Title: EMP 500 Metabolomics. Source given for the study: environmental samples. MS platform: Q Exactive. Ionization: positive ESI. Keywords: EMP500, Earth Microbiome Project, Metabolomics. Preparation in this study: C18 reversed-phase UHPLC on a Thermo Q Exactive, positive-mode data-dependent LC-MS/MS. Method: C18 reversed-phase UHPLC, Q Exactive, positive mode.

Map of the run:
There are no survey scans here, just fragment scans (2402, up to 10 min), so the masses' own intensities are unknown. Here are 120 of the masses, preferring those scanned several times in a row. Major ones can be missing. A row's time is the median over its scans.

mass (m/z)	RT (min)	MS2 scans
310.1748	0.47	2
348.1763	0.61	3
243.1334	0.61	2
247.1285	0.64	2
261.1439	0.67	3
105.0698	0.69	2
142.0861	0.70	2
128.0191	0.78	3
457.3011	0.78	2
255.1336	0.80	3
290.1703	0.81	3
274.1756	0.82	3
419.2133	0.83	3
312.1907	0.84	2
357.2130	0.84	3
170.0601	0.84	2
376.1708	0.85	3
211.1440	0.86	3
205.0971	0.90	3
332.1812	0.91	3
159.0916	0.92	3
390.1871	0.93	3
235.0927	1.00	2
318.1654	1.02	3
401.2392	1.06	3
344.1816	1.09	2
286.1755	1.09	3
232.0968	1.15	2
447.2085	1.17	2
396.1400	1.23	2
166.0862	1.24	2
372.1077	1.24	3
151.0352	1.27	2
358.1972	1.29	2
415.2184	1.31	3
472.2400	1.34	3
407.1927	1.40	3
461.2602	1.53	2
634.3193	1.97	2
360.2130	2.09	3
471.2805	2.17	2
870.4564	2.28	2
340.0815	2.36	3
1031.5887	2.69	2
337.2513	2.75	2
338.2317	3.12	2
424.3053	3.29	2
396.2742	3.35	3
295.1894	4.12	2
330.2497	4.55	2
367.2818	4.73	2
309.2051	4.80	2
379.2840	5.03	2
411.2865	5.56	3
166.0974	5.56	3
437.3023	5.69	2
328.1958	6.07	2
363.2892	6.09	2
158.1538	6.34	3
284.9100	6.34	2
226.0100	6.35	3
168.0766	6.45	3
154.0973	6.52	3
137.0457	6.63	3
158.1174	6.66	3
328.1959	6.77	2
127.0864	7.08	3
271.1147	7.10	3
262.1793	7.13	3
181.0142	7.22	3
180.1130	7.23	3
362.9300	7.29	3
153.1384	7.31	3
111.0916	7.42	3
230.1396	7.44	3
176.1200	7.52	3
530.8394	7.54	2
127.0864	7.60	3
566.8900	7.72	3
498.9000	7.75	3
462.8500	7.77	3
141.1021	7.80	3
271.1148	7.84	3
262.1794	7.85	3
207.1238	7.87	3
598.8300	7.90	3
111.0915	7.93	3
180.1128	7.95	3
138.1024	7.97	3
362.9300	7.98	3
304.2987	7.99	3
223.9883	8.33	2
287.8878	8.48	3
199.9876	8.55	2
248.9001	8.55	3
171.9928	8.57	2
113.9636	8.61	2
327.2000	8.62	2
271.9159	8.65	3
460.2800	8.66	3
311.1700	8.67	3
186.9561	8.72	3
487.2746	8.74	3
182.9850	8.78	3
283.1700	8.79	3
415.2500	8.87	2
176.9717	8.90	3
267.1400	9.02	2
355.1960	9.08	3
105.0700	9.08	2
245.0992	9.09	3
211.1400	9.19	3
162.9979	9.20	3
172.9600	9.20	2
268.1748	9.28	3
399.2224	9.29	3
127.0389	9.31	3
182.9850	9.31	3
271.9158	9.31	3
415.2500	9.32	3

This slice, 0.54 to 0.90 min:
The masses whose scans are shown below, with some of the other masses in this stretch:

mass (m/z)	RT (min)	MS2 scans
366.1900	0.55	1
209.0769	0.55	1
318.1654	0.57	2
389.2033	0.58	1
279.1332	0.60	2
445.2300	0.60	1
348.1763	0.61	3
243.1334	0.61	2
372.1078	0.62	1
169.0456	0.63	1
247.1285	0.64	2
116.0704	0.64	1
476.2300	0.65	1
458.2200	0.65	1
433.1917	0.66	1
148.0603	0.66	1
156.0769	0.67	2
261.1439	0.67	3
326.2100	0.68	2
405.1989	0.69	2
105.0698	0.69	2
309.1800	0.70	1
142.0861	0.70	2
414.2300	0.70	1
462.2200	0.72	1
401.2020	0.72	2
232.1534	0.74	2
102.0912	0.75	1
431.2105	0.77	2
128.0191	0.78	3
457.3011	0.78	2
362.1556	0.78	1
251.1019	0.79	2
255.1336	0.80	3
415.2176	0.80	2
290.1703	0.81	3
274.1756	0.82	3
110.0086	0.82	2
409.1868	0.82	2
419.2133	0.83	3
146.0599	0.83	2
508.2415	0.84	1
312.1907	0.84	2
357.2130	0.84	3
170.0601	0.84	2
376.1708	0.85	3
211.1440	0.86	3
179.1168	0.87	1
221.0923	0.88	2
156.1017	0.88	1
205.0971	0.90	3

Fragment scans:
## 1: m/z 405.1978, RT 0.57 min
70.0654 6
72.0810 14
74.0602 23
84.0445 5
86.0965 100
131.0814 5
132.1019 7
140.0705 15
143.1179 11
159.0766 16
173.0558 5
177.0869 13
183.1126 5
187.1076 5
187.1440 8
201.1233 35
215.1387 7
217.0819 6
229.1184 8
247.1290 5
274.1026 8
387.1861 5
Likely formula C16H28N4O8 ([M+H]+, ion C16H29N4O8+). (p = 0.98). Likely class: Polypeptides.
Peak formulas, by exact mass:
- 387.1861 = C16H27N4O7+ (loss of H2O)
- 274.1026 = C10H16N3O6+
- 247.1290 = C10H19N2O5+
- 229.1184 = C10H17N2O4+
- 217.0819 = C8H13N2O5+
- 215.1387 = C10H19N2O3+
- 201.1233 = C9H17N2O3+
- 187.1440 = C9H19N2O2+
- 187.1076 = C8H15N2O3+
- 183.1126 = C9H15N2O2+
- 177.0869 = C6H13N2O4+
- 173.0558 = C6H9N2O4+
- 159.0766 = C6H11N2O3+
- 143.1179 = C7H15N2O+
- 140.0705 = C7H10NO2+
- 132.1019 = C6H14NO2+
- 131.0814 = C5H11N2O2+
- 86.0965 = C5H12N+
- 84.0445 = C4H6NO+
- 74.0602 = C3H8NO+
- 72.0810 = C4H10N+
- 70.0654 = C4H8N+

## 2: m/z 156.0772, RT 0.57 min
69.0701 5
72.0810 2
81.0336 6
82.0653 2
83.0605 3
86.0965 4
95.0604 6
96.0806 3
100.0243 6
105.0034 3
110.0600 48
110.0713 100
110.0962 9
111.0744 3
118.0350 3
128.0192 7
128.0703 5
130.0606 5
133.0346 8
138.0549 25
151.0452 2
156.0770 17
Likely formula C6H9N3O2 ([M+H]+, ion C6H10N3O2+). (p = 0.82).
Peak formulas, by exact mass:
- 156.0770 = C6H10N3O2+ precursor
- 130.0606 = C4H8N3O2+ (loss of C2H2)
- 110.0713 = C5H8N3+ (loss of CH2O2)
- 95.0604 = C5H7N2+ (loss of CH3NO2)
- 81.0336 = C5H5O+ (loss of CH5N3O)
- 69.0701 = C5H9+ (loss of CHN3O2)
Ranked candidates for C6H9N3O2 [M+H]+:
- histidine, NC(Cc1c[nH]cn1)C(=O)O: 0.36
- other: 0.64

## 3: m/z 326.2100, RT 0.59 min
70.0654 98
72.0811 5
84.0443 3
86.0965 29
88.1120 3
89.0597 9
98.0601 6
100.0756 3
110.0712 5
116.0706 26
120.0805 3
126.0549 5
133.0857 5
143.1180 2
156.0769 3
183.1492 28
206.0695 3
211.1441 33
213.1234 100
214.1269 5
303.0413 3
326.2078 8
Formula candidates: C13H32N3O4S+ 0.14. By mass alone: 116.0706 C5H10NO2+, 98.0601 C5H8NO+, 89.0597 C4H9O2+, 86.0965 C5H12N+, 72.0811 C4H10N+, 70.0654 C4H8N+. Often a marker: 86.0965 (leucine or isoleucine immonium), 70.0654 (proline immonium); isomers are possible.

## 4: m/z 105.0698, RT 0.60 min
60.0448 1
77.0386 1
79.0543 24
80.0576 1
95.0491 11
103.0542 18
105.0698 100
The ion is C8H9+.

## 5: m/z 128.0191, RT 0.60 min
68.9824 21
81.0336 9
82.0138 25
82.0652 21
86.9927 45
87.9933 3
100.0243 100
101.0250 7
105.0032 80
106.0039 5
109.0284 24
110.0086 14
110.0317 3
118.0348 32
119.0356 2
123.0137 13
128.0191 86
Likely magnesium adduct ion: MgC3H6NO3+. (p = 0.73)

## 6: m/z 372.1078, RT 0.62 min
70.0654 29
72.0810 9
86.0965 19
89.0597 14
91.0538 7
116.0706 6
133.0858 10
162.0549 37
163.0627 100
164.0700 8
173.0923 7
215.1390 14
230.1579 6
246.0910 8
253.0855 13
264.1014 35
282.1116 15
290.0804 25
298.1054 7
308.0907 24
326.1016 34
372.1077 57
Ion C19H18NO7+; neutral C19H17NO7, RDBE 12; structure open.
Peak formulas, by exact mass:
- 372.1077 = C19H18NO7+ precursor
- 326.1016 = C18H16NO5+ (loss of CH2O2)
- 308.0907 = C18H14NO4+ (loss of CH2O2 + H2O)
- 290.0804 = C18H12NO3+
- 282.1116 = C17H16NO3+ (loss of C2H2O4)
- 264.1014 = C17H14NO2+
- 253.0855 = C16H13O3+
- 246.0910 = C17H12NO+
- 164.0700 = C9H10NO2+
- 163.0627 = C9H9NO2+•
- 162.0549 = C9H8NO2+
- 116.0706 = C5H10NO2+
- 91.0538 = C7H7+
- 89.0597 = C4H9O2+
- 72.0810 = C4H10N+
- 70.0654 = C4H8N+

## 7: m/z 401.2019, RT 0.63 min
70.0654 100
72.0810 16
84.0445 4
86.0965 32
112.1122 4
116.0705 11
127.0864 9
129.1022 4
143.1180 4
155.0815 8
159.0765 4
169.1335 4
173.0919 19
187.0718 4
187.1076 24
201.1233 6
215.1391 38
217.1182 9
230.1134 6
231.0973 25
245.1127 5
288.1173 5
Likely formula C17H28N4O7 ([M+H]+, ion C17H29N4O7+). (p = 0.96).
Peak formulas, by exact mass:
- 245.1127 = C10H17N2O5+
- 231.0973 = C9H15N2O5+
- 230.1134 = C9H16N3O4+
- 217.1182 = C9H17N2O4+
- 215.1391 = C10H19N2O3+
- 201.1233 = C9H17N2O3+
- 187.1076 = C8H15N2O3+
- 173.0919 = C7H13N2O3+
- 169.1335 = C9H17N2O+
- 159.0765 = C6H11N2O3+
- 155.0815 = C7H11N2O2+
- 143.1180 = C7H15N2O+
- 127.0864 = C6H11N2O+
- 116.0705 = C5H10NO2+
- 86.0965 = C5H12N+
- 72.0810 = C4H10N+
- 70.0654 = C4H8N+

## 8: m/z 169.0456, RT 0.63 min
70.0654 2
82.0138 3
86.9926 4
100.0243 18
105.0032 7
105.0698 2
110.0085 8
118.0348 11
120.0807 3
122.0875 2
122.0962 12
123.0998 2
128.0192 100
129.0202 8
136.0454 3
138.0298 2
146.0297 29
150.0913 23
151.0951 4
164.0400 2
Likely magnesium adduct ion: MgC5H9N2O3+. A better scan would help confirm this. (p = 0.91)

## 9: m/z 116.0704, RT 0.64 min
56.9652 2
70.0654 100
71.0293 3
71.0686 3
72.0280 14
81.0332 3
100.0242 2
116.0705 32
Likely Proline, O=C(O)C1CCCN1 (C5H9NO2, [M+H]+). (p = 0.89). Likely class: Carboxylic acids and derivatives.
Peak formulas, by exact mass:
- 116.0705 = C5H10NO2+ precursor
- 70.0654 = C4H8N+ pyrrolinium (proline/pyrrolidine immonium)
Ranked candidates for C5H9NO2 [M+H]+:
- Proline, O=C(O)C1CCCN1: 0.89
- other: 0.11

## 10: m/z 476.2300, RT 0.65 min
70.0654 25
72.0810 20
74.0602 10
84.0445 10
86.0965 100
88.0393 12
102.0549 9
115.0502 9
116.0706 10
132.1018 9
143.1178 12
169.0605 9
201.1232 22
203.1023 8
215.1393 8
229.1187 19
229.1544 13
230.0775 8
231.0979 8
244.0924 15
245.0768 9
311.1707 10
By mass alone: 169.0605 C7H9N2O3+, 143.1178 C7H15N2O+, 132.1018 C6H14NO2+, 116.0706 C5H10NO2+, 115.0502 C4H7N2O2+, 102.0549 C4H8NO2+, 88.0393 C3H6NO2+, 86.0965 C5H12N+, 84.0445 C4H6NO+, 74.0602 C3H8NO+, 72.0810 C4H10N+, 70.0654 C4H8N+. Often a marker: 86.0965 (leucine or isoleucine immonium), 70.0654 (proline immonium); isomers are possible.

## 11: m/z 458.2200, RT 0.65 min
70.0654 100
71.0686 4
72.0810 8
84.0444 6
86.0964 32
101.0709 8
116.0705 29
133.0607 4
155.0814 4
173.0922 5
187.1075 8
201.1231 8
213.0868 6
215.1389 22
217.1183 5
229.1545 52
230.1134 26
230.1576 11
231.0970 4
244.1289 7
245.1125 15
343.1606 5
By mass alone: 173.0922 C7H13N2O3+, 116.0705 C5H10NO2+, 101.0709 C4H9N2O+, 86.0964 C5H12N+, 84.0444 C4H6NO+, 72.0810 C4H10N+, 70.0654 C4H8N+. Often a marker: 86.0964 (leucine or isoleucine immonium), 70.0654 (proline immonium); isomers are possible.

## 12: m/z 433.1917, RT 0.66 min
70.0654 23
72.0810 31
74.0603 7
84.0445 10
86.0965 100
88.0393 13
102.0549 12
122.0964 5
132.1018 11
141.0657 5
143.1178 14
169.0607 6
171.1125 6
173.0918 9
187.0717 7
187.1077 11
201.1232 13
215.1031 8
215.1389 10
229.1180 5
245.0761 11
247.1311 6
Likely formula C17H28N4O9 ([M+H]+, ion C17H29N4O9+). (p = 0.94). Likely class: Polypeptides.
Peak formulas, by exact mass:
- 245.0761 = C9H13N2O6+
- 229.1180 = C10H17N2O4+
- 215.1389 = C10H19N2O3+
- 215.1031 = C9H15N2O4+
- 201.1232 = C9H17N2O3+
- 187.1077 = C8H15N2O3+
- 187.0717 = C7H11N2O4+
- 173.0918 = C7H13N2O3+
- 171.1125 = C8H15N2O2+
- 169.0607 = C7H9N2O3+
- 143.1178 = C7H15N2O+
- 141.0657 = C6H9N2O2+
- 132.1018 = C6H14NO2+
- 122.0964 = C8H12N+
- 102.0549 = C4H8NO2+
- 88.0393 = C3H6NO2+
- 86.0965 = C5H12N+
- 84.0445 = C4H6NO+
- 74.0603 = C3H8NO+
- 72.0810 = C4H10N+
- 70.0654 = C4H8N+

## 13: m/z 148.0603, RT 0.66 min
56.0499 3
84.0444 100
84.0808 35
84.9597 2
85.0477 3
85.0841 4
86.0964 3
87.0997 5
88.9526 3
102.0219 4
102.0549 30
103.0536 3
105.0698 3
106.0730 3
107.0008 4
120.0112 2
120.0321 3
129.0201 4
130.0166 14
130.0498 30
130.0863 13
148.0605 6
Likely glutamic acid, NC(CCC(=O)O)C(=O)O or a close isomer (C5H9NO4, [M+H]+). (p = 0.71). Likely class: Carboxylic acids and derivatives.
Peak formulas, by exact mass:
- 148.0605 = C5H10NO4+ precursor
- 130.0498 = C5H8NO3+ (loss of H2O)
- 102.0549 = C4H8NO2+ (loss of CH2O2)
- 84.0444 = C4H6NO+ (loss of CH2O2 + H2O)
Ranked candidates for C5H9NO4 [M+H]+:
- glutamic acid, NC(CCC(=O)O)C(=O)O: 0.48
- other: 0.52

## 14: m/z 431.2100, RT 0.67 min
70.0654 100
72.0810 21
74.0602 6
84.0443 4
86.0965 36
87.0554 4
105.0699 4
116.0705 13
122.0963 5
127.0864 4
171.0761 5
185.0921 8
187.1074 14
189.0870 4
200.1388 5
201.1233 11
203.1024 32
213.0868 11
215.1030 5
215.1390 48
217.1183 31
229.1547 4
By mass alone: 122.0963 C8H12N+, 116.0705 C5H10NO2+, 86.0965 C5H12N+, 74.0602 C3H8NO+, 72.0810 C4H10N+, 70.0654 C4H8N+. Often a marker: 86.0965 (leucine or isoleucine immonium), 70.0654 (proline immonium); isomers are possible.

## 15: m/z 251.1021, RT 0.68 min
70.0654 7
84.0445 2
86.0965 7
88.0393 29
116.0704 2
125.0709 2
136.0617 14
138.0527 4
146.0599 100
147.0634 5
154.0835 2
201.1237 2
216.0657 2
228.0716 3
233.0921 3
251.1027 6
Likely formula C12H14N2O4 ([M+H]+, ion C12H15N2O4+). (p = 0.76).
Peak formulas, by exact mass:
- 251.1027 = C12H15N2O4+ precursor
- 146.0599 = C9H8NO+
- 88.0393 = C3H6NO2+
- 70.0654 = C4H8N+
Ranked candidates for C12H14N2O4 [M+H]+:
- COC(=O)C(N)CC1(O)C(=O)Nc2ccccc21 (in silico): 0.10
- other: 0.90

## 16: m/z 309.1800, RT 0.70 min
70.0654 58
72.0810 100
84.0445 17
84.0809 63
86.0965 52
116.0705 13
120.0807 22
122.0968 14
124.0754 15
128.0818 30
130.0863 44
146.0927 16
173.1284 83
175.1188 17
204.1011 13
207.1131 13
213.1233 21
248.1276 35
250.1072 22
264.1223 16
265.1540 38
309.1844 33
The ion is C16H25N2O4+. A better scan would help confirm this. (p = 0.91).
Peak formulas, by exact mass:
- 309.1844 = C16H25N2O4+ precursor
- 265.1540 = C14H21N2O3+ (loss of C2H4O)
- 264.1223 = C14H18NO4+ (loss of C2H7N)
- 250.1072 = C13H16NO4+ (loss of C3H9N)
- 248.1276 = C14H18NO3+ (loss of C2H7NO)
- 213.1233 = C10H17N2O3+ (loss of C6H8O)
- 207.1131 = C11H15N2O2+
- 204.1011 = C12H14NO2+
- 173.1284 = C8H17N2O2+
- 130.0863 = C6H12NO2+
- 124.0754 = C7H10NO+
- 122.0968 = C8H12N+
- 120.0807 = C8H10N+
- 116.0705 = C5H10NO2+
- 86.0965 = C5H12N+
- 84.0809 = C5H10N+
- 84.0445 = C4H6NO+
- 72.0810 = C4H10N+
- 70.0654 = C4H8N+

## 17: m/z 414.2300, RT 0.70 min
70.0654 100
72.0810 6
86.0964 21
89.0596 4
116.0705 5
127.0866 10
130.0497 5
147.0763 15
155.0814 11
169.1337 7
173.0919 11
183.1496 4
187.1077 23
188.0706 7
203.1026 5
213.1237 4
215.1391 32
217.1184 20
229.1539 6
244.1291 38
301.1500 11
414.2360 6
By mass alone: 173.0919 C7H13N2O3+, 169.1337 C9H17N2O+, 155.0814 C7H11N2O2+, 147.0763 C5H11N2O3+, 127.0866 C6H11N2O+, 86.0964 C5H12N+, 72.0810 C4H10N+, 70.0654 C4H8N+. Often a marker: 86.0964 (leucine or isoleucine immonium), 70.0654 (proline immonium); isomers are possible.

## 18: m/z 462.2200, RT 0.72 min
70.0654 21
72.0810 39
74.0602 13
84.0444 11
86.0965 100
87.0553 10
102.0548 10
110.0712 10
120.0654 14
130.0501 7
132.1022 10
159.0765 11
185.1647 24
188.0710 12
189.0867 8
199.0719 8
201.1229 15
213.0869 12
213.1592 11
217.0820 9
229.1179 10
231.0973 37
Best ion formula, uncertain: C18H32N5O9+. (p = 0.59).
Peak formulas, by exact mass:
- 231.0973 = C9H15N2O5+
- 229.1179 = C10H17N2O4+
- 217.0820 = C8H13N2O5+
- 213.1592 = C11H21N2O2+
- 213.0869 = C9H13N2O4+
- 201.1229 = C9H17N2O3+
- 199.0719 = C8H11N2O4+
- 189.0867 = C7H13N2O4+
- 188.0710 = C11H10NO2+
- 185.1647 = C10H21N2O+
- 159.0765 = C6H11N2O3+
- 132.1022 = C6H14NO2+
- 130.0501 = C5H8NO3+
- 120.0654 = C4H10NO3+
- 110.0712 = C5H8N3+
- 102.0548 = C4H8NO2+
- 87.0553 = C3H7N2O+
- 86.0965 = C5H12N+
- 84.0444 = C4H6NO+
- 74.0602 = C3H8NO+
- 72.0810 = C4H10N+
- 70.0654 = C4H8N+

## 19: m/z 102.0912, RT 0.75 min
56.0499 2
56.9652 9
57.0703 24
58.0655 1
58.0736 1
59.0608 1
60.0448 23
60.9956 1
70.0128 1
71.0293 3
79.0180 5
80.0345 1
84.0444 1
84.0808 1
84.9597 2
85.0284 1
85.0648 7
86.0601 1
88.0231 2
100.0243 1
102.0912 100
The ion is C5H12NO+. (p = 1.00).
Peak formulas, by exact mass:
- 102.0912 = C5H12NO+ precursor
- 85.0648 = C5H9O+ (loss of NH3)
- 84.0808 = C5H10N+ (loss of H2O)
- 60.0448 = C2H6NO+ (loss of C3H6)
- 57.0703 = C4H9+ (loss of CH3NO)
- 56.0499 = C3H6N+ (loss of C2H6O)

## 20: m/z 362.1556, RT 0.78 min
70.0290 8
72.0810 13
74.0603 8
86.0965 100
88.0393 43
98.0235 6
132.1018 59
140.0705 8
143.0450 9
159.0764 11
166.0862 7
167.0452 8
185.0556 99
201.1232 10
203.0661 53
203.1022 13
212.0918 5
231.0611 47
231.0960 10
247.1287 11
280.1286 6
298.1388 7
Likely formula C14H23N3O8 ([M+H]+, ion C14H24N3O8+). (p = 0.97). Likely class: Polypeptides.
Peak formulas, by exact mass:
- 298.1388 = C13H20N3O5+ (loss of CH2O2 + H2O)
- 280.1286 = C13H18N3O4+
- 247.1287 = C10H19N2O5+
- 231.0611 = C8H11N2O6+
- 212.0918 = C10H14NO4+
- 203.1022 = C8H15N2O4+
- 203.0661 = C7H11N2O5+
- 201.1232 = C9H17N2O3+
- 185.0556 = C7H9N2O4+
- 167.0452 = C7H7N2O3+
- 166.0862 = C9H12NO2+
- 159.0764 = C6H11N2O3+
- 143.0450 = C5H7N2O3+
- 140.0705 = C7H10NO2+
- 132.1018 = C6H14NO2+
- 98.0235 = C4H4NO2+
- 88.0393 = C3H6NO2+
- 86.0965 = C5H12N+
- 74.0603 = C3H8NO+
- 72.0810 = C4H10N+
- 70.0290 = C3H4NO+
Ranked candidates for C14H23N3O8 [M+H]+:
- Asp-Asp-Leu, CC(C)CC(NC(=O)C(CC(=O)O)NC(=O)C(N)CC(=O)O)C(=O)O: 0.14
- Asp-Asp-Ile, CCC(C)C(NC(=O)C(CC(=O)O)NC(=O)C(N)CC(=O)O)C(=O)O: 0.13
- other: 0.73

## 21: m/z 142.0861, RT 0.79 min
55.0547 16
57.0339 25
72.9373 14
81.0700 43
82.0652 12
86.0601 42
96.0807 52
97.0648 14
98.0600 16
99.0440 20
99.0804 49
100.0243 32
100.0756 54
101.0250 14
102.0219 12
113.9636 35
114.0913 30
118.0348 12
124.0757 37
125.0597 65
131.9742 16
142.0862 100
The ion is C7H12NO2+. Possibly formed in the source. (p = 0.99).
Peak formulas, by exact mass:
- 142.0862 = C7H12NO2+ precursor
- 125.0597 = C7H9O2+ (loss of NH3)
- 124.0757 = C7H10NO+ (loss of H2O)
- 114.0913 = C6H12NO+ (loss of CO)
- 100.0756 = C5H10NO+ (loss of C2H2O)
- 99.0804 = C6H11O+ (loss of HNCO)
- 99.0440 = C5H7O2+ (loss of C2H5N)
- 98.0600 = C5H8NO+ (loss of C2H4O)
- 97.0648 = C6H9O+ (loss of CH3NO)
- 96.0807 = C6H10N+ (loss of CH2O2)
- 86.0601 = C4H8NO+ (loss of C3H4O)
- 82.0652 = C5H8N+ (loss of C2H4O2)
- 81.0700 = C6H9+ (loss of CH3NO2)
- 57.0339 = C3H5O+ (loss of C4H7NO)
- 55.0547 = C4H7+ (loss of C3H5NO2)

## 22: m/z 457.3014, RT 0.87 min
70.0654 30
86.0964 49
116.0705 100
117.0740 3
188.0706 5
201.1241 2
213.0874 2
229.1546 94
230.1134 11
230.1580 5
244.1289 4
The ion is C22H41N4O6+. (p = 0.99). Likely class: Carboxylic acids and derivatives.
Peak formulas, by exact mass:
- 244.1289 = C10H18N3O4+
- 230.1134 = C9H16N3O4+
- 229.1546 = C11H21N2O3+
- 188.0706 = C11H10NO2+
- 116.0705 = C5H10NO2+
- 86.0964 = C5H12N+
- 70.0654 = C4H8N+

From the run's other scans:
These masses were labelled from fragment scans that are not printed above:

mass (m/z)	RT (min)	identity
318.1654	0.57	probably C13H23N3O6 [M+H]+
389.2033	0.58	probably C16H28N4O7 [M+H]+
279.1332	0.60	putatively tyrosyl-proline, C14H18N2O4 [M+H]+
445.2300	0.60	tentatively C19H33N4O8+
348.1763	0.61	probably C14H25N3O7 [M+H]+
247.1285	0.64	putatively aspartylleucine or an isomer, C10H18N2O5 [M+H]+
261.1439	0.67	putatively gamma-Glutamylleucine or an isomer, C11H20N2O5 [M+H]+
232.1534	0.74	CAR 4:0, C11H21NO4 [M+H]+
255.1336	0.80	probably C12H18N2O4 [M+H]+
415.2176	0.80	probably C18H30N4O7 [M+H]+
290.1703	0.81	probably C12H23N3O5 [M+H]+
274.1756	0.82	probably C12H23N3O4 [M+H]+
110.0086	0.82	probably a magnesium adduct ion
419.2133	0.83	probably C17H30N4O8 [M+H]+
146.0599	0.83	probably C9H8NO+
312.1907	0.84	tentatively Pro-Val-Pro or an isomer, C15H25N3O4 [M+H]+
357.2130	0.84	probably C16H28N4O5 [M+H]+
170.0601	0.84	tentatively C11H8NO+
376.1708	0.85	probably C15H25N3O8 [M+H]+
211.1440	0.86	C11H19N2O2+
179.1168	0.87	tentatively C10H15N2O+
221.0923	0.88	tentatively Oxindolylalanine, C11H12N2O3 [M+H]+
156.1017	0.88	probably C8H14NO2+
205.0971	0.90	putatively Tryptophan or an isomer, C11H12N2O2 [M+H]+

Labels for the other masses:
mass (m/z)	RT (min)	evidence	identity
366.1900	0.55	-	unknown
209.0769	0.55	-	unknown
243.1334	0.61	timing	probably [M+H-H2O]+ of the molecule that gives 261.1439 (putatively gamma-Glutamylleucine or an isomer)
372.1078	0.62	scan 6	C19H18NO7+
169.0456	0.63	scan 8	probably a magnesium adduct ion
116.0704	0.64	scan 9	likely Proline, C5H9NO2 [M+H]+
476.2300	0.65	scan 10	unknown
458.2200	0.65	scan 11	unknown
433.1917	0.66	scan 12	probably C17H28N4O9 [M+H]+
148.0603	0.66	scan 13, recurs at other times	likely glutamic acid or an isomer, C5H9NO4 [M+H]+ (perhaps background, or a peak's tail)
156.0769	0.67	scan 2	probably C6H9N3O2 [M+H]+
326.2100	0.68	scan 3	unknown
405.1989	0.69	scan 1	probably C16H28N4O8 [M+H]+
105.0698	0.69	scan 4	probably C8H9+
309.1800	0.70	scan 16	probably C16H25N2O4+
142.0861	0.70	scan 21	C7H12NO2+
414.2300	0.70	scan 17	unknown
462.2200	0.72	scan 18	tentatively C18H32N5O9+
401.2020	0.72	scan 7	probably C17H28N4O7 [M+H]+
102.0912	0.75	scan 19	C5H12NO+
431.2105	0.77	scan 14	unknown
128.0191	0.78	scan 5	probably a magnesium adduct ion
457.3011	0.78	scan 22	C22H41N4O6+
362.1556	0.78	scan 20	probably C14H23N3O8 [M+H]+
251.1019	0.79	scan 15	probably C12H14N2O4 [M+H]+
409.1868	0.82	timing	probably [2M+H]+ of the molecule that gives 205.0971 (putatively Tryptophan or an isomer)
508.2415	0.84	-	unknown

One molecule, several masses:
- At 0.67 min, 2 masses probably come from one molecule, putatively gamma-Glutamylleucine or an isomer (C11H20N2O5): 261.1439 [M+H]+ and 243.1334 [M+H-H2O]+.
- At 0.90 min, 2 masses probably come from one molecule, putatively Tryptophan or an isomer (C11H12N2O2): 205.0971 [M+H]+ and 409.1868 [2M+H]+.